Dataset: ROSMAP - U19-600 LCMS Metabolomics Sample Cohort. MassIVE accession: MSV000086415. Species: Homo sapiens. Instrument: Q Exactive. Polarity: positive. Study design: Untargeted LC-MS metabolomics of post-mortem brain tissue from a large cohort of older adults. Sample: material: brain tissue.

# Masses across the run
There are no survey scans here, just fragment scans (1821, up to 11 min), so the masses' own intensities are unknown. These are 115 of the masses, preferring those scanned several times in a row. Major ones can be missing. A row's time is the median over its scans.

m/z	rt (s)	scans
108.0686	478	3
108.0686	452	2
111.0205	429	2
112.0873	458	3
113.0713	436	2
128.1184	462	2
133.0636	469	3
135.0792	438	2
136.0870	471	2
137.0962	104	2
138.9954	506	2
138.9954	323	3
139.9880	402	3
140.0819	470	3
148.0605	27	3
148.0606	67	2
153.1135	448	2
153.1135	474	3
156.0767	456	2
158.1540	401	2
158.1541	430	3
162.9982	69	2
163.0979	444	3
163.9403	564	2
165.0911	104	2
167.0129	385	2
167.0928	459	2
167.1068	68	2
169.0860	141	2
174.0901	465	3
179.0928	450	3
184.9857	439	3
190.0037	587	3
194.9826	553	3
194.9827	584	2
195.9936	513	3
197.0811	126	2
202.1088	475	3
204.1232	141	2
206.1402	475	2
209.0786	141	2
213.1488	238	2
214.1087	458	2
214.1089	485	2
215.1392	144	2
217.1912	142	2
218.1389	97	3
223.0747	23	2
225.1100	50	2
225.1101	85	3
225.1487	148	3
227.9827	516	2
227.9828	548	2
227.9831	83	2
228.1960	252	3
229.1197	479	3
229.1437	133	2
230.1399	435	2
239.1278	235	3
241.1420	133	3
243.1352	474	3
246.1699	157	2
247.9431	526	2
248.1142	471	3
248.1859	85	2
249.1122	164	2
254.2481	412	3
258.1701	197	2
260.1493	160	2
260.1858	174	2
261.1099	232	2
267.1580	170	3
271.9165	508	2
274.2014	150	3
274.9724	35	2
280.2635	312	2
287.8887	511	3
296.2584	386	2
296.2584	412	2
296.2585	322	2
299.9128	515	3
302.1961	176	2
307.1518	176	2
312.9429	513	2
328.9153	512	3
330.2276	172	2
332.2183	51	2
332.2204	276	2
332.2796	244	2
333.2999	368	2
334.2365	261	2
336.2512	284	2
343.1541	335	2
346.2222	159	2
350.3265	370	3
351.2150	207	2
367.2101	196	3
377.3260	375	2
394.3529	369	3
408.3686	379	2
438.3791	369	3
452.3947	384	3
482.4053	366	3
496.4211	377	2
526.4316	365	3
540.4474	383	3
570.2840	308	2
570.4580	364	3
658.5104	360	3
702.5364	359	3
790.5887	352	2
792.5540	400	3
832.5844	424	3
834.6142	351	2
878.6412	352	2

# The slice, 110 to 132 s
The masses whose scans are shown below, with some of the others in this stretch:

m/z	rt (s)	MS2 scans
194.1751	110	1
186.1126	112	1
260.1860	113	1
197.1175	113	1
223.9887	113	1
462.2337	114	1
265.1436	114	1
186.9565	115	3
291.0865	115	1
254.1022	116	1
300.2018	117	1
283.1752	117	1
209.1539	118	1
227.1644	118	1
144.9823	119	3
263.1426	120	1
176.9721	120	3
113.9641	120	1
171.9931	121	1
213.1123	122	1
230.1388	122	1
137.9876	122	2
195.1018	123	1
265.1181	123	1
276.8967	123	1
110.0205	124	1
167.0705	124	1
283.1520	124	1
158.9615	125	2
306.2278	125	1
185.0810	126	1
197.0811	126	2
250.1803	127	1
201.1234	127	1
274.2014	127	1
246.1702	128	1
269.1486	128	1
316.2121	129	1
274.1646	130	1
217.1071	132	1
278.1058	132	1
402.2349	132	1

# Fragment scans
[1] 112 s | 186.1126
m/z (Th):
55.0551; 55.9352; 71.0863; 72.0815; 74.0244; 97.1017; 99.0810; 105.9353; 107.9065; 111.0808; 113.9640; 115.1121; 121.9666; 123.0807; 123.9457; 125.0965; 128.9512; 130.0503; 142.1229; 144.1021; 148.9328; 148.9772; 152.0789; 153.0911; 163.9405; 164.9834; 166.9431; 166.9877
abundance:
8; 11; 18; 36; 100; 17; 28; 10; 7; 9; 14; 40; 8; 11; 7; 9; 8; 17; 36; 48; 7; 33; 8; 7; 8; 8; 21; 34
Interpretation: The ion is C9H16NO3+.
Assigned peaks: 55.0551 C4H7+; 71.0863 C5H11+; 72.0815 C4H10N+; 74.0244 C2H4NO2+; 97.1017 C7H13+; 99.0810 C6H11O+; 111.0808 C7H11O+; 115.1121 C7H15O+; 123.0807 C8H11O+; 125.0965 C8H13O+; 130.0503 C5H8NO3+; 142.1229 C8H16NO+; 144.1021 C7H14NO2+

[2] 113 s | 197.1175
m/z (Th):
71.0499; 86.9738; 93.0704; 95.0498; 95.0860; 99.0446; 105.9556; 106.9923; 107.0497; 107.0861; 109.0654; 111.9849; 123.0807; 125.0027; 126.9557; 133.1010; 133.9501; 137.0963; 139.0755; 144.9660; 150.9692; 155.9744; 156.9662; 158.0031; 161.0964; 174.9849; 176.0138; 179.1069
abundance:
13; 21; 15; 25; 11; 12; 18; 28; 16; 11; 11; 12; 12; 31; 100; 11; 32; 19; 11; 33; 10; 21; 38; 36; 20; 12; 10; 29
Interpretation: Ion formula probably C11H17O3+. Some main peaks are unassigned, so the spectrum may be mixed.

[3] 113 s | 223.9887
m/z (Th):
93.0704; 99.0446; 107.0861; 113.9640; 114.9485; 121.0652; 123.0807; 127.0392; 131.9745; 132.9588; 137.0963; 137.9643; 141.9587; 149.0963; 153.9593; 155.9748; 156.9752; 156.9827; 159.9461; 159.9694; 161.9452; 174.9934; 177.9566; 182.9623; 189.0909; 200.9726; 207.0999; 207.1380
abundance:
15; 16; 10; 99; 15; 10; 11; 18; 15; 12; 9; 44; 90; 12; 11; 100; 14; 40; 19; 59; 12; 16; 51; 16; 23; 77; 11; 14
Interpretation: Reads as inorganic or metal-containing ion.

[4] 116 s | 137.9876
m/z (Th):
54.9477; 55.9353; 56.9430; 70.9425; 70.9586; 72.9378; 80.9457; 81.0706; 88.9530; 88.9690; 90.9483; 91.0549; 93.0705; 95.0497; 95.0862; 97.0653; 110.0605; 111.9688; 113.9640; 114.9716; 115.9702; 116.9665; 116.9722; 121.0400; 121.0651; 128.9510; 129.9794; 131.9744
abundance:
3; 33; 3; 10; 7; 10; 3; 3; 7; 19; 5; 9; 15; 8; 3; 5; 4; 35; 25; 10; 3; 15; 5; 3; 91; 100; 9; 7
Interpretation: Reads as inorganic or metal-containing ion.

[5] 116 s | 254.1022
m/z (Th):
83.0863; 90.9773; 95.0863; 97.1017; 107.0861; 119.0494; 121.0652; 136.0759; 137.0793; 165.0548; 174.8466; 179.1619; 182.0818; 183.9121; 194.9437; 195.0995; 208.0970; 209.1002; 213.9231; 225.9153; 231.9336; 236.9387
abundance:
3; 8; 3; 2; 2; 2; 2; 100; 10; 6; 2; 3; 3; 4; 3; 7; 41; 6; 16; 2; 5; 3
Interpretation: Ion formula probably C12H16NO5+. This ion alone may not settle the call.
Assigned peaks: 136.0759 C8H10NO+; 165.0548 C9H9O3+; 208.0970 C11H14NO3+

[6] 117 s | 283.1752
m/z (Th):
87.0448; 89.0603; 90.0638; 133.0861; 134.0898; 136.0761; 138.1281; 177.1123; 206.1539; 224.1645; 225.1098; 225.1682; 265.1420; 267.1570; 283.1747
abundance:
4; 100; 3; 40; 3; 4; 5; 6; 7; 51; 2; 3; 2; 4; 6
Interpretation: Likely Hexaethylene glycol, OCCOCCOCCOCCOCCOCCO (C12H26O7, [M+H]+). Class: Organooxygen compounds. A better scan would help confirm this.
Ranked candidates for C12H26O7 [M+H]+: Hexaethylene glycol, OCCOCCOCCOCCOCCOCCO, p=0.87; none of these, p=0.13
Assigned peaks: 89.0603 C4H9O2+ (*CCOCCO); 133.0861 C6H13O3+ (*CCOCCOCCO); 177.1123 C8H17O4+ (*CCOCCOCCOCCO); 283.1747 C12H27O7+ precursor

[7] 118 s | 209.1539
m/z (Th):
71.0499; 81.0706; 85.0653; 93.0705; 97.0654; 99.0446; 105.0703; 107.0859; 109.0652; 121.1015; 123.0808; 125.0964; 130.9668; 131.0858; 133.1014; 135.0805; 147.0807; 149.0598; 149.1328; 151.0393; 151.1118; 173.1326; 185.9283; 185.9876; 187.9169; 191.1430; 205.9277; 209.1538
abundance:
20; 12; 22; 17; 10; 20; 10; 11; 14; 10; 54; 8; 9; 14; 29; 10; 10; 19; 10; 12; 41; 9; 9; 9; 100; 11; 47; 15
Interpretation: Likely formula C13H20O2 ([M+H]+, ion C13H21O2+).
Assigned peaks: 71.0499 C4H7O+; 81.0706 C6H9+; 85.0653 C5H9O+; 93.0705 C7H9+; 97.0654 C6H9O+; 99.0446 C5H7O2+; 105.0703 C8H9+; 107.0859 C8H11+; 109.0652 C7H9O+; 121.1015 C9H13+; 123.0808 C8H11O+; 125.0964 C8H13O+; 131.0858 C10H11+; 133.1014 C10H13+; 135.0805 C9H11O+; 147.0807 C10H11O+; 149.1328 C11H17+; 151.1118 C10H15O+; 173.1326 C13H17+; 191.1430 C13H19O+; 209.1538 C13H21O2+ precursor

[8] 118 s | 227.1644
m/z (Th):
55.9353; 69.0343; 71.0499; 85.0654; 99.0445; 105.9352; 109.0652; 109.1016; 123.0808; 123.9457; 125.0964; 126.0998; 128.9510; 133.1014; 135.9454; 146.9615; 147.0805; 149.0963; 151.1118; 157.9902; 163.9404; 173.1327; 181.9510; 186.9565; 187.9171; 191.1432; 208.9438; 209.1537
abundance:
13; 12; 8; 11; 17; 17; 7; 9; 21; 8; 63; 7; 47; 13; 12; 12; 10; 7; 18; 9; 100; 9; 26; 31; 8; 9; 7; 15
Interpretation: Likely formula C13H22O3 ([M+H]+, ion C13H23O3+). Some main peaks are unassigned, so the spectrum may be mixed.

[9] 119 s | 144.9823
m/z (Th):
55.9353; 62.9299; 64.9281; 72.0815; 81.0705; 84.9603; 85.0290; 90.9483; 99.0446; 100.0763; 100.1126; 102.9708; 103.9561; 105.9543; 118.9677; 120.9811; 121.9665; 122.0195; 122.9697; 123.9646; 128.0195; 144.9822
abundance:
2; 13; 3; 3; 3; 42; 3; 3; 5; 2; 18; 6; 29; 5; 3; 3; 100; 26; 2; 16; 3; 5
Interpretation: Reads as inorganic or metal-containing ion.

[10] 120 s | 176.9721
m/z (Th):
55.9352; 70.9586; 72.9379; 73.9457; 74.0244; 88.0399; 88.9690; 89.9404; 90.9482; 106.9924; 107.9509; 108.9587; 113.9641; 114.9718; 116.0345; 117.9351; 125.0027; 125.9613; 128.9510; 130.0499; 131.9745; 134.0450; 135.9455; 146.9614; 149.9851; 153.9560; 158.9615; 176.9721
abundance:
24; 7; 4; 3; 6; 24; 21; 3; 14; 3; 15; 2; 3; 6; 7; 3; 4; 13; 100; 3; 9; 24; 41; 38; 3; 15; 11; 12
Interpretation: Reads as inorganic or metal-containing ion.

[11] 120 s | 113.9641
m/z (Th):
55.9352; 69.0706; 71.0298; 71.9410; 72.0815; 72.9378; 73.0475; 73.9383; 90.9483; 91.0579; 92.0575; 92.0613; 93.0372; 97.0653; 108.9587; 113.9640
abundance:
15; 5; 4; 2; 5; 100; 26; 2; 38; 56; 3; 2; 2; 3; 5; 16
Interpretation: Probably not a sample metabolite as such: iron adduct ion, FeC2H4NO+.

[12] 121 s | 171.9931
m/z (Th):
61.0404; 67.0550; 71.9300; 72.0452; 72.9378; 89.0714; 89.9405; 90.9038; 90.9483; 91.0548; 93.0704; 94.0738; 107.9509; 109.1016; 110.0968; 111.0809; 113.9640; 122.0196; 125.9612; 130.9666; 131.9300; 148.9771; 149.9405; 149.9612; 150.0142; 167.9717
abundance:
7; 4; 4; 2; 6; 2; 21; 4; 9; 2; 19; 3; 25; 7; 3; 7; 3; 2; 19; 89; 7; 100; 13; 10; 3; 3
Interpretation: Reads as inorganic or metal-containing ion.

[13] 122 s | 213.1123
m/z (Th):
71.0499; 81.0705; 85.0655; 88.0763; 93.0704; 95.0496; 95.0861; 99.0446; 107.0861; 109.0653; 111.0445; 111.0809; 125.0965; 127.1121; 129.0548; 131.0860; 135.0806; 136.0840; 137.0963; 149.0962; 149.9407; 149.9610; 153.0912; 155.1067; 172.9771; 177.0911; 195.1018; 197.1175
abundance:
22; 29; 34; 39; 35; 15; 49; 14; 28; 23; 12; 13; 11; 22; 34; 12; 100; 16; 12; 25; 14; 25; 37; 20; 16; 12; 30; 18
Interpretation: Likely formula C11H16O4 ([M+H]+, ion C11H17O4+).
Assigned peaks: 71.0499 C4H7O+; 81.0705 C6H9+; 85.0655 C5H9O+; 93.0704 C7H9+; 95.0496 C6H7O+; 95.0861 C7H11+; 99.0446 C5H7O2+; 107.0861 C8H11+; 109.0653 C7H9O+; 111.0445 C6H7O2+; 111.0809 C7H11O+; 125.0965 C8H13O+; 127.1121 C8H15O+; 129.0548 C6H9O3+; 131.0860 C10H11+; 135.0806 C9H11O+; 137.0963 C9H13O+; 149.0962 C10H13O+; 153.0912 C9H13O2+; 155.1067 C9H15O2+; 177.0911 C11H13O2+; 195.1018 C11H15O3+

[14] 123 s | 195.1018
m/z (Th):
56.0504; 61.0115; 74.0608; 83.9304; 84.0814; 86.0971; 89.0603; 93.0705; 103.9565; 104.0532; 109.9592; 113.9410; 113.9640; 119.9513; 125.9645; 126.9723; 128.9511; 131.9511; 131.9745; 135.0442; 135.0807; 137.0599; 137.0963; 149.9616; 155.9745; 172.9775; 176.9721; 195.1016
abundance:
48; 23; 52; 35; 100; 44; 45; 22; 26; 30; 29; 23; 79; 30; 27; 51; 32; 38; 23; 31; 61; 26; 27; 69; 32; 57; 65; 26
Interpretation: Mass differences fit C2H4O2 to 135.0807. Low-mass fragments fit 137.0963 C9H13O+, 137.0599 C8H9O2+, 135.0807 C9H11O+, 93.0705 C7H9+, 89.0603 C4H9O2+, 86.0971 C5H12N+, 84.0814 C5H10N+.

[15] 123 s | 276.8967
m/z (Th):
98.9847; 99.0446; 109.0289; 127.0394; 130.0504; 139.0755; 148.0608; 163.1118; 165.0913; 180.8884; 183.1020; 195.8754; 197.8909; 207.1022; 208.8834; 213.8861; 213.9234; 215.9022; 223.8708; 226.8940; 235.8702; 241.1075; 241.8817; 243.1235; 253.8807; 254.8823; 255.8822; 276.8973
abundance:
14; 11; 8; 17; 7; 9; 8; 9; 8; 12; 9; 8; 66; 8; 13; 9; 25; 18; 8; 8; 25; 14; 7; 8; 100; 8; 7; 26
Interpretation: Reads as inorganic or metal-containing ion. A better scan would help confirm this.

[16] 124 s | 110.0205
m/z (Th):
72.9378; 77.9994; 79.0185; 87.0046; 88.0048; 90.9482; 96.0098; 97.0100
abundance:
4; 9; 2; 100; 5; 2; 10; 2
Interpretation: Reads as inorganic or metal-containing ion.

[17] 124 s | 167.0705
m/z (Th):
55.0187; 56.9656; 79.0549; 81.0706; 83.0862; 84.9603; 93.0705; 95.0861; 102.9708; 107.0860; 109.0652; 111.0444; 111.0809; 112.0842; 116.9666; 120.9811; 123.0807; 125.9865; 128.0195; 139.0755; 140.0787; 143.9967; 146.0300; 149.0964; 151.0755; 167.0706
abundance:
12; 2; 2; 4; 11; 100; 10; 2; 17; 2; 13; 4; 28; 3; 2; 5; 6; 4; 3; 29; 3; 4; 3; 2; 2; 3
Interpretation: The ion is C9H11O3+. Some main peaks are unassigned, so the spectrum may be mixed.

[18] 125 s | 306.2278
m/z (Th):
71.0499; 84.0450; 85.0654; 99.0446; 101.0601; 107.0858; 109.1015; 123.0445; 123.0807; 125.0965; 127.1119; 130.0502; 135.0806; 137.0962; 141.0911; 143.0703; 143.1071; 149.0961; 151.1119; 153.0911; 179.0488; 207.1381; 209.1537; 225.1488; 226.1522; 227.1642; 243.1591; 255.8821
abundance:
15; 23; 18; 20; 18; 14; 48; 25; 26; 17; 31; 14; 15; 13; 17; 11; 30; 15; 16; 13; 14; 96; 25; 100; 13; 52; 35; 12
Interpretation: The ion is C15H32NO5+.
Assigned peaks: 71.0499 C4H7O+; 85.0654 C5H9O+; 99.0446 C5H7O2+; 101.0601 C5H9O2+; 107.0858 C8H11+; 109.1015 C8H13+; 123.0445 C7H7O2+; 123.0807 C8H11O+; 125.0965 C8H13O+; 127.1119 C8H15O+; 135.0806 C9H11O+; 137.0962 C9H13O+; 141.0911 C8H13O2+; 143.0703 C7H11O3+; 143.1071 C8H15O2+; 149.0961 C10H13O+; 151.1119 C10H15O+; 153.0911 C9H13O2+; 207.1381 C13H19O2+; 209.1537 C13H21O2+; 225.1488 C13H21O3+; 227.1642 C13H23O3+; 243.1591 C13H23O4+

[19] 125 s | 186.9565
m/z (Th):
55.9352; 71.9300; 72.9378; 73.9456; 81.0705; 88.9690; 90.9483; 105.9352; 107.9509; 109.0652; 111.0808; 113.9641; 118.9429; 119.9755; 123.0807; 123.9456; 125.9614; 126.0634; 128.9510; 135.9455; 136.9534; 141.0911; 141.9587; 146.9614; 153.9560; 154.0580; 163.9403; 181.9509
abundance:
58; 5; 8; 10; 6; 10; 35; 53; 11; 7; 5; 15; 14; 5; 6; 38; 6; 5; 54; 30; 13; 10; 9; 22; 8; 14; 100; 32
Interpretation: Reads as inorganic or metal-containing ion.

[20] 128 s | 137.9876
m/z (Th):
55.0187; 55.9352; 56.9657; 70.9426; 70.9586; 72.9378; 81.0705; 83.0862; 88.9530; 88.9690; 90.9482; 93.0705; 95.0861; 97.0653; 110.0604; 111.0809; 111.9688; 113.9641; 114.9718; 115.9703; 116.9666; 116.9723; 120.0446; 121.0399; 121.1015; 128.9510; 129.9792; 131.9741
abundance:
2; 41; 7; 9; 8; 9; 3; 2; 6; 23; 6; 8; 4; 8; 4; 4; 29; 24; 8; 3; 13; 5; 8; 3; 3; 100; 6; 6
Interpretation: Reads as inorganic or metal-containing ion.

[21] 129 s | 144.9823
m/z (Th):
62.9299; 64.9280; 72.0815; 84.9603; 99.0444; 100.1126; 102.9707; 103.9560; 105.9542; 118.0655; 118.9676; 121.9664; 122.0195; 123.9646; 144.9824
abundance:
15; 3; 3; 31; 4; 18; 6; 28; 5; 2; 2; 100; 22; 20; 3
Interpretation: Reads as inorganic or metal-containing ion.

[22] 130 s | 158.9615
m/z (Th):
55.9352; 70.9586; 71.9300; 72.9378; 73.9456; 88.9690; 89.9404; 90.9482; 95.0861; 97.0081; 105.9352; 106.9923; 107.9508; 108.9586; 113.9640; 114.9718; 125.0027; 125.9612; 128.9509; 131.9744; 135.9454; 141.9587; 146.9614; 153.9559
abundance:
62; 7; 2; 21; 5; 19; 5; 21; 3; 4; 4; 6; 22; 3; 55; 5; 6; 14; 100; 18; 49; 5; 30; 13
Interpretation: Reads as salt cluster ion.

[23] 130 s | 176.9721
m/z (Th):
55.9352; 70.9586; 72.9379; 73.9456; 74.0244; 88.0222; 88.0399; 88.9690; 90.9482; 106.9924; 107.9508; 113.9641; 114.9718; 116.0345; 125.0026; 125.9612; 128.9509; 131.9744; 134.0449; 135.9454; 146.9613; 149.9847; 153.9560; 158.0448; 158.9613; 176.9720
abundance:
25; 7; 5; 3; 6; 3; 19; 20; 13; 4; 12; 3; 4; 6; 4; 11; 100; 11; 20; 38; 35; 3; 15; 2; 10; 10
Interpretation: Reads as inorganic or metal-containing ion.

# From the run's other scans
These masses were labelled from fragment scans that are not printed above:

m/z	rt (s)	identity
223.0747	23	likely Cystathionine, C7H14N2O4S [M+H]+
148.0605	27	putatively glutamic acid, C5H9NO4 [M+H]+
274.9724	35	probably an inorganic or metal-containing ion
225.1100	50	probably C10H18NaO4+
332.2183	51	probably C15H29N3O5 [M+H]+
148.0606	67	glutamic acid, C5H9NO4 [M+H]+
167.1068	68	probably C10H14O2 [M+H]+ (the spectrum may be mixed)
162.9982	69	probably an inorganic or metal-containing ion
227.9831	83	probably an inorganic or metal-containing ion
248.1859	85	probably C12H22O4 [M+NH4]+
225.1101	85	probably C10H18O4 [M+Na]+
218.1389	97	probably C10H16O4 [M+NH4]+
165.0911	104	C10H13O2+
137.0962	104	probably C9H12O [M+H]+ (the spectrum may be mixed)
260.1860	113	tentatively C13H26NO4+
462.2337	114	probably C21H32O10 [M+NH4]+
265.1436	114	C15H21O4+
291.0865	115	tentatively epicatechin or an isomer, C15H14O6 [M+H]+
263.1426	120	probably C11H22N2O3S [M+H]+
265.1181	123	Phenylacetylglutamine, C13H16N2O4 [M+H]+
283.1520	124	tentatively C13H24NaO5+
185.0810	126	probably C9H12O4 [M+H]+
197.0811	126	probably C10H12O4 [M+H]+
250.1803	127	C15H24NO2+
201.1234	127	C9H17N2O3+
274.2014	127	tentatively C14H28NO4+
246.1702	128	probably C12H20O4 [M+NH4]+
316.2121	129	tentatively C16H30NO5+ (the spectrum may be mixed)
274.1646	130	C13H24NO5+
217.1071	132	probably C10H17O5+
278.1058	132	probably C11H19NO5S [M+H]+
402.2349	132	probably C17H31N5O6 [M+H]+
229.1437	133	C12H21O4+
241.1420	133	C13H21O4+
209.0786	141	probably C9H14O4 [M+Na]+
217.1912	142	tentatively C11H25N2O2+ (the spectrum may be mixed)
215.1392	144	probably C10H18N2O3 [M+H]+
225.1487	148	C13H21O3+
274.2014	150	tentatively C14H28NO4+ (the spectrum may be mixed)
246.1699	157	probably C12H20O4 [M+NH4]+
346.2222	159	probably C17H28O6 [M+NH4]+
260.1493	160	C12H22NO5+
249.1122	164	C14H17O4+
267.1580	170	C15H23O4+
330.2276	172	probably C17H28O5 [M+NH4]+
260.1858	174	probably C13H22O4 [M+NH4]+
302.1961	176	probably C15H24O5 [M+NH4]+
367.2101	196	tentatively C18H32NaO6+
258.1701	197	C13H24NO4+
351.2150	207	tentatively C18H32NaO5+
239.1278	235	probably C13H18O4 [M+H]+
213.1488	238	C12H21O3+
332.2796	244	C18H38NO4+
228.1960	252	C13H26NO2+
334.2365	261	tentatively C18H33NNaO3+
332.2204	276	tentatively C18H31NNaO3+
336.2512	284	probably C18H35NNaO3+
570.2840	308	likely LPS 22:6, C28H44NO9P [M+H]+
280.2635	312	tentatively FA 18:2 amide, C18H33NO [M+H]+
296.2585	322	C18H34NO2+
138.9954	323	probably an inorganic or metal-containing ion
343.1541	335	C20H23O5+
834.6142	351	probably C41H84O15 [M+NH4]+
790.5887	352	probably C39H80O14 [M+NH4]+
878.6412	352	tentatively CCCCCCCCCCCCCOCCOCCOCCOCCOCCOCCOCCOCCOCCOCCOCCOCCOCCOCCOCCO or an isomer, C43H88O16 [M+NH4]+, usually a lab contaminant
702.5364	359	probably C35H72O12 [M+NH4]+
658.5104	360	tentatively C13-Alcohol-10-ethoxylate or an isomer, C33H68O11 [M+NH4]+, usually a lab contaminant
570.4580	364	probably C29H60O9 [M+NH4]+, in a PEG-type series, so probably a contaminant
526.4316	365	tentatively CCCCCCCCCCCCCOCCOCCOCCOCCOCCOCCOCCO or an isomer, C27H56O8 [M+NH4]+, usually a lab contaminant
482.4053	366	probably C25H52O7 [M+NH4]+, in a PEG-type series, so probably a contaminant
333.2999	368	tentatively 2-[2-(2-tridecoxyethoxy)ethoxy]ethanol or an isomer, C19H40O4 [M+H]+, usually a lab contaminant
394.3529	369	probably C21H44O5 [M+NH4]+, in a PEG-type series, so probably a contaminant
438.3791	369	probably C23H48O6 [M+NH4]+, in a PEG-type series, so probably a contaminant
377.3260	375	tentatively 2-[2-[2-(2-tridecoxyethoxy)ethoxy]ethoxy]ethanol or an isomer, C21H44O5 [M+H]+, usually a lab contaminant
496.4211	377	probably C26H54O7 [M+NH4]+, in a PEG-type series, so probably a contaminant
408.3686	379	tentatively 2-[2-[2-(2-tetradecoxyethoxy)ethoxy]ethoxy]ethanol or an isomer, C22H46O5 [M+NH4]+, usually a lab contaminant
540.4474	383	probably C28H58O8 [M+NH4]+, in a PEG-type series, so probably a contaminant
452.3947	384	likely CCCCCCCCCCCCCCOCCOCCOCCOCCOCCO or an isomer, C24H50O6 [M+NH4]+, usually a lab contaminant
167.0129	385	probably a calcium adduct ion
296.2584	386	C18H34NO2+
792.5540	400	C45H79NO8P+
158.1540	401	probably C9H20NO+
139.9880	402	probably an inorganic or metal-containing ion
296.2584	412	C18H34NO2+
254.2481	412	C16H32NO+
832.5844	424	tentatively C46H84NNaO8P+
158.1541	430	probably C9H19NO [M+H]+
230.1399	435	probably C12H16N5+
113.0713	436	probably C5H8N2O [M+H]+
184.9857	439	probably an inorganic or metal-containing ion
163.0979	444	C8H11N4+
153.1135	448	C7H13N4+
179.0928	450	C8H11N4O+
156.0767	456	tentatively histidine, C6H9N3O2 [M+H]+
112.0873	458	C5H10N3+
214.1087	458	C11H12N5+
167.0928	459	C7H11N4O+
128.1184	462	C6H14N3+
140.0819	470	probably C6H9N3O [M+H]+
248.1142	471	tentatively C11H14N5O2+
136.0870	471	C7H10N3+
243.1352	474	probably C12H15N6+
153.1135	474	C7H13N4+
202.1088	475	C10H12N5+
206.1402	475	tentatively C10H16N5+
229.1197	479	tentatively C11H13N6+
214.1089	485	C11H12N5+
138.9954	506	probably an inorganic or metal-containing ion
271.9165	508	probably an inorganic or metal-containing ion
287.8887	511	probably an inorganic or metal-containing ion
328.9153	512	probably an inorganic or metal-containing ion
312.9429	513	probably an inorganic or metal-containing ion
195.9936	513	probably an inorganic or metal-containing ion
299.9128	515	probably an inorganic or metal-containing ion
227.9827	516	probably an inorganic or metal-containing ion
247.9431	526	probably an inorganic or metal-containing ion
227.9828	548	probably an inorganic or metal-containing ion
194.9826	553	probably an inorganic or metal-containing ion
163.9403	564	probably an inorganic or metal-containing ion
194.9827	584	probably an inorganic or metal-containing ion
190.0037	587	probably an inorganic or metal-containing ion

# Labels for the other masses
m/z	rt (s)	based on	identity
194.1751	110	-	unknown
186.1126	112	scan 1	C9H16NO3+
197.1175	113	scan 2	tentatively C11H17O3+ (the spectrum may be mixed)
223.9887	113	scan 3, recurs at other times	probably an inorganic or metal-containing ion (perhaps background, or a peak's tail)
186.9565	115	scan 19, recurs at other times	probably an inorganic or metal-containing ion (perhaps background, or a peak's tail)
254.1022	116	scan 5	tentatively C12H16NO5+
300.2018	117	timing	probably [M+NH4]+ of the molecule that gives 283.1752 (likely Hexaethylene glycol), usually a lab contaminant
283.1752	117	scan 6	likely Hexaethylene glycol, C12H26O7 [M+H]+, usually a lab contaminant
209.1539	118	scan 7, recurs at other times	probably C13H20O2 [M+H]+ (perhaps background, or a peak's tail)
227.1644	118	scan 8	probably C13H22O3 [M+H]+ (the spectrum may be mixed)
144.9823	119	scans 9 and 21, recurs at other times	probably an inorganic or metal-containing ion (perhaps background, or a peak's tail)
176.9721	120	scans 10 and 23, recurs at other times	probably an inorganic or metal-containing ion (perhaps background, or a peak's tail)
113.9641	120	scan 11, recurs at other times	probably an iron adduct ion (perhaps background, or a peak's tail)
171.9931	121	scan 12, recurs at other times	probably an inorganic or metal-containing ion (perhaps background, or a peak's tail)
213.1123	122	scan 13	probably C11H16O4 [M+H]+
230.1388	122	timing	probably [M+NH4]+ of the molecule that gives 213.1123 (C11H16O4)
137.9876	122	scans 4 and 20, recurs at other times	probably an inorganic or metal-containing ion (perhaps background, or a peak's tail)
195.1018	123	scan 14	unknown
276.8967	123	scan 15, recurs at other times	probably an inorganic or metal-containing ion (perhaps background, or a peak's tail)
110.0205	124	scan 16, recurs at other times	probably an inorganic or metal-containing ion (perhaps background, or a peak's tail)
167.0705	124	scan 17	probably C9H11O3+ (the spectrum may be mixed)
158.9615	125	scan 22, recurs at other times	probably a salt cluster ion (perhaps background, or a peak's tail)
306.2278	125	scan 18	C15H32NO5+
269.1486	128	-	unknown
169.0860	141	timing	probably [M+H-H2O]+ of the molecule that gives 209.0786 (C9H14O4)
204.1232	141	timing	probably [M+NH4]+ of the molecule that gives 209.0786 (C9H14O4)
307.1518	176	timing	probably [M+Na]+ of the molecule that gives 302.1961 (C15H24O5)
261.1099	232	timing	probably [M+Na]+ of the molecule that gives 239.1278 (C13H18O4)
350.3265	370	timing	probably [M+NH4]+ of the molecule that gives 333.2999 (tentatively 2-[2-(2-tridecoxyethoxy)ethoxy]ethanol or an isomer), usually a lab contaminant
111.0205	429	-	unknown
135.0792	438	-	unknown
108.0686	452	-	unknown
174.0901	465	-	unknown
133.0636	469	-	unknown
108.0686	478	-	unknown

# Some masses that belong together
- At 117 s, 2 masses probably come from one molecule, likely Hexaethylene glycol (C12H26O7), usually a lab contaminant: 283.1752 [M+H]+ and 300.2018 [M+NH4]+.
- At 122 s, 2 masses probably come from one molecule, C11H16O4: 213.1123 [M+H]+ and 230.1388 [M+NH4]+.
- At 141 s, 3 masses probably come from one molecule, C9H14O4: 209.0786 [M+Na]+, 204.1232 [M+NH4]+ and 169.0860 [M+H-H2O]+.
- At 176 s, 2 masses probably come from one molecule, C15H24O5: 302.1961 [M+NH4]+ and 307.1518 [M+Na]+.
- At 235 s, 2 masses probably come from one molecule, C13H18O4: 239.1278 [M+H]+ and 261.1099 [M+Na]+.
- At 368 s, 2 masses probably come from one molecule, tentatively 2-[2-(2-tridecoxyethoxy)ethoxy]ethanol or an isomer (C19H40O4), usually a lab contaminant: 333.2999 [M+H]+ and 350.3265 [M+NH4]+.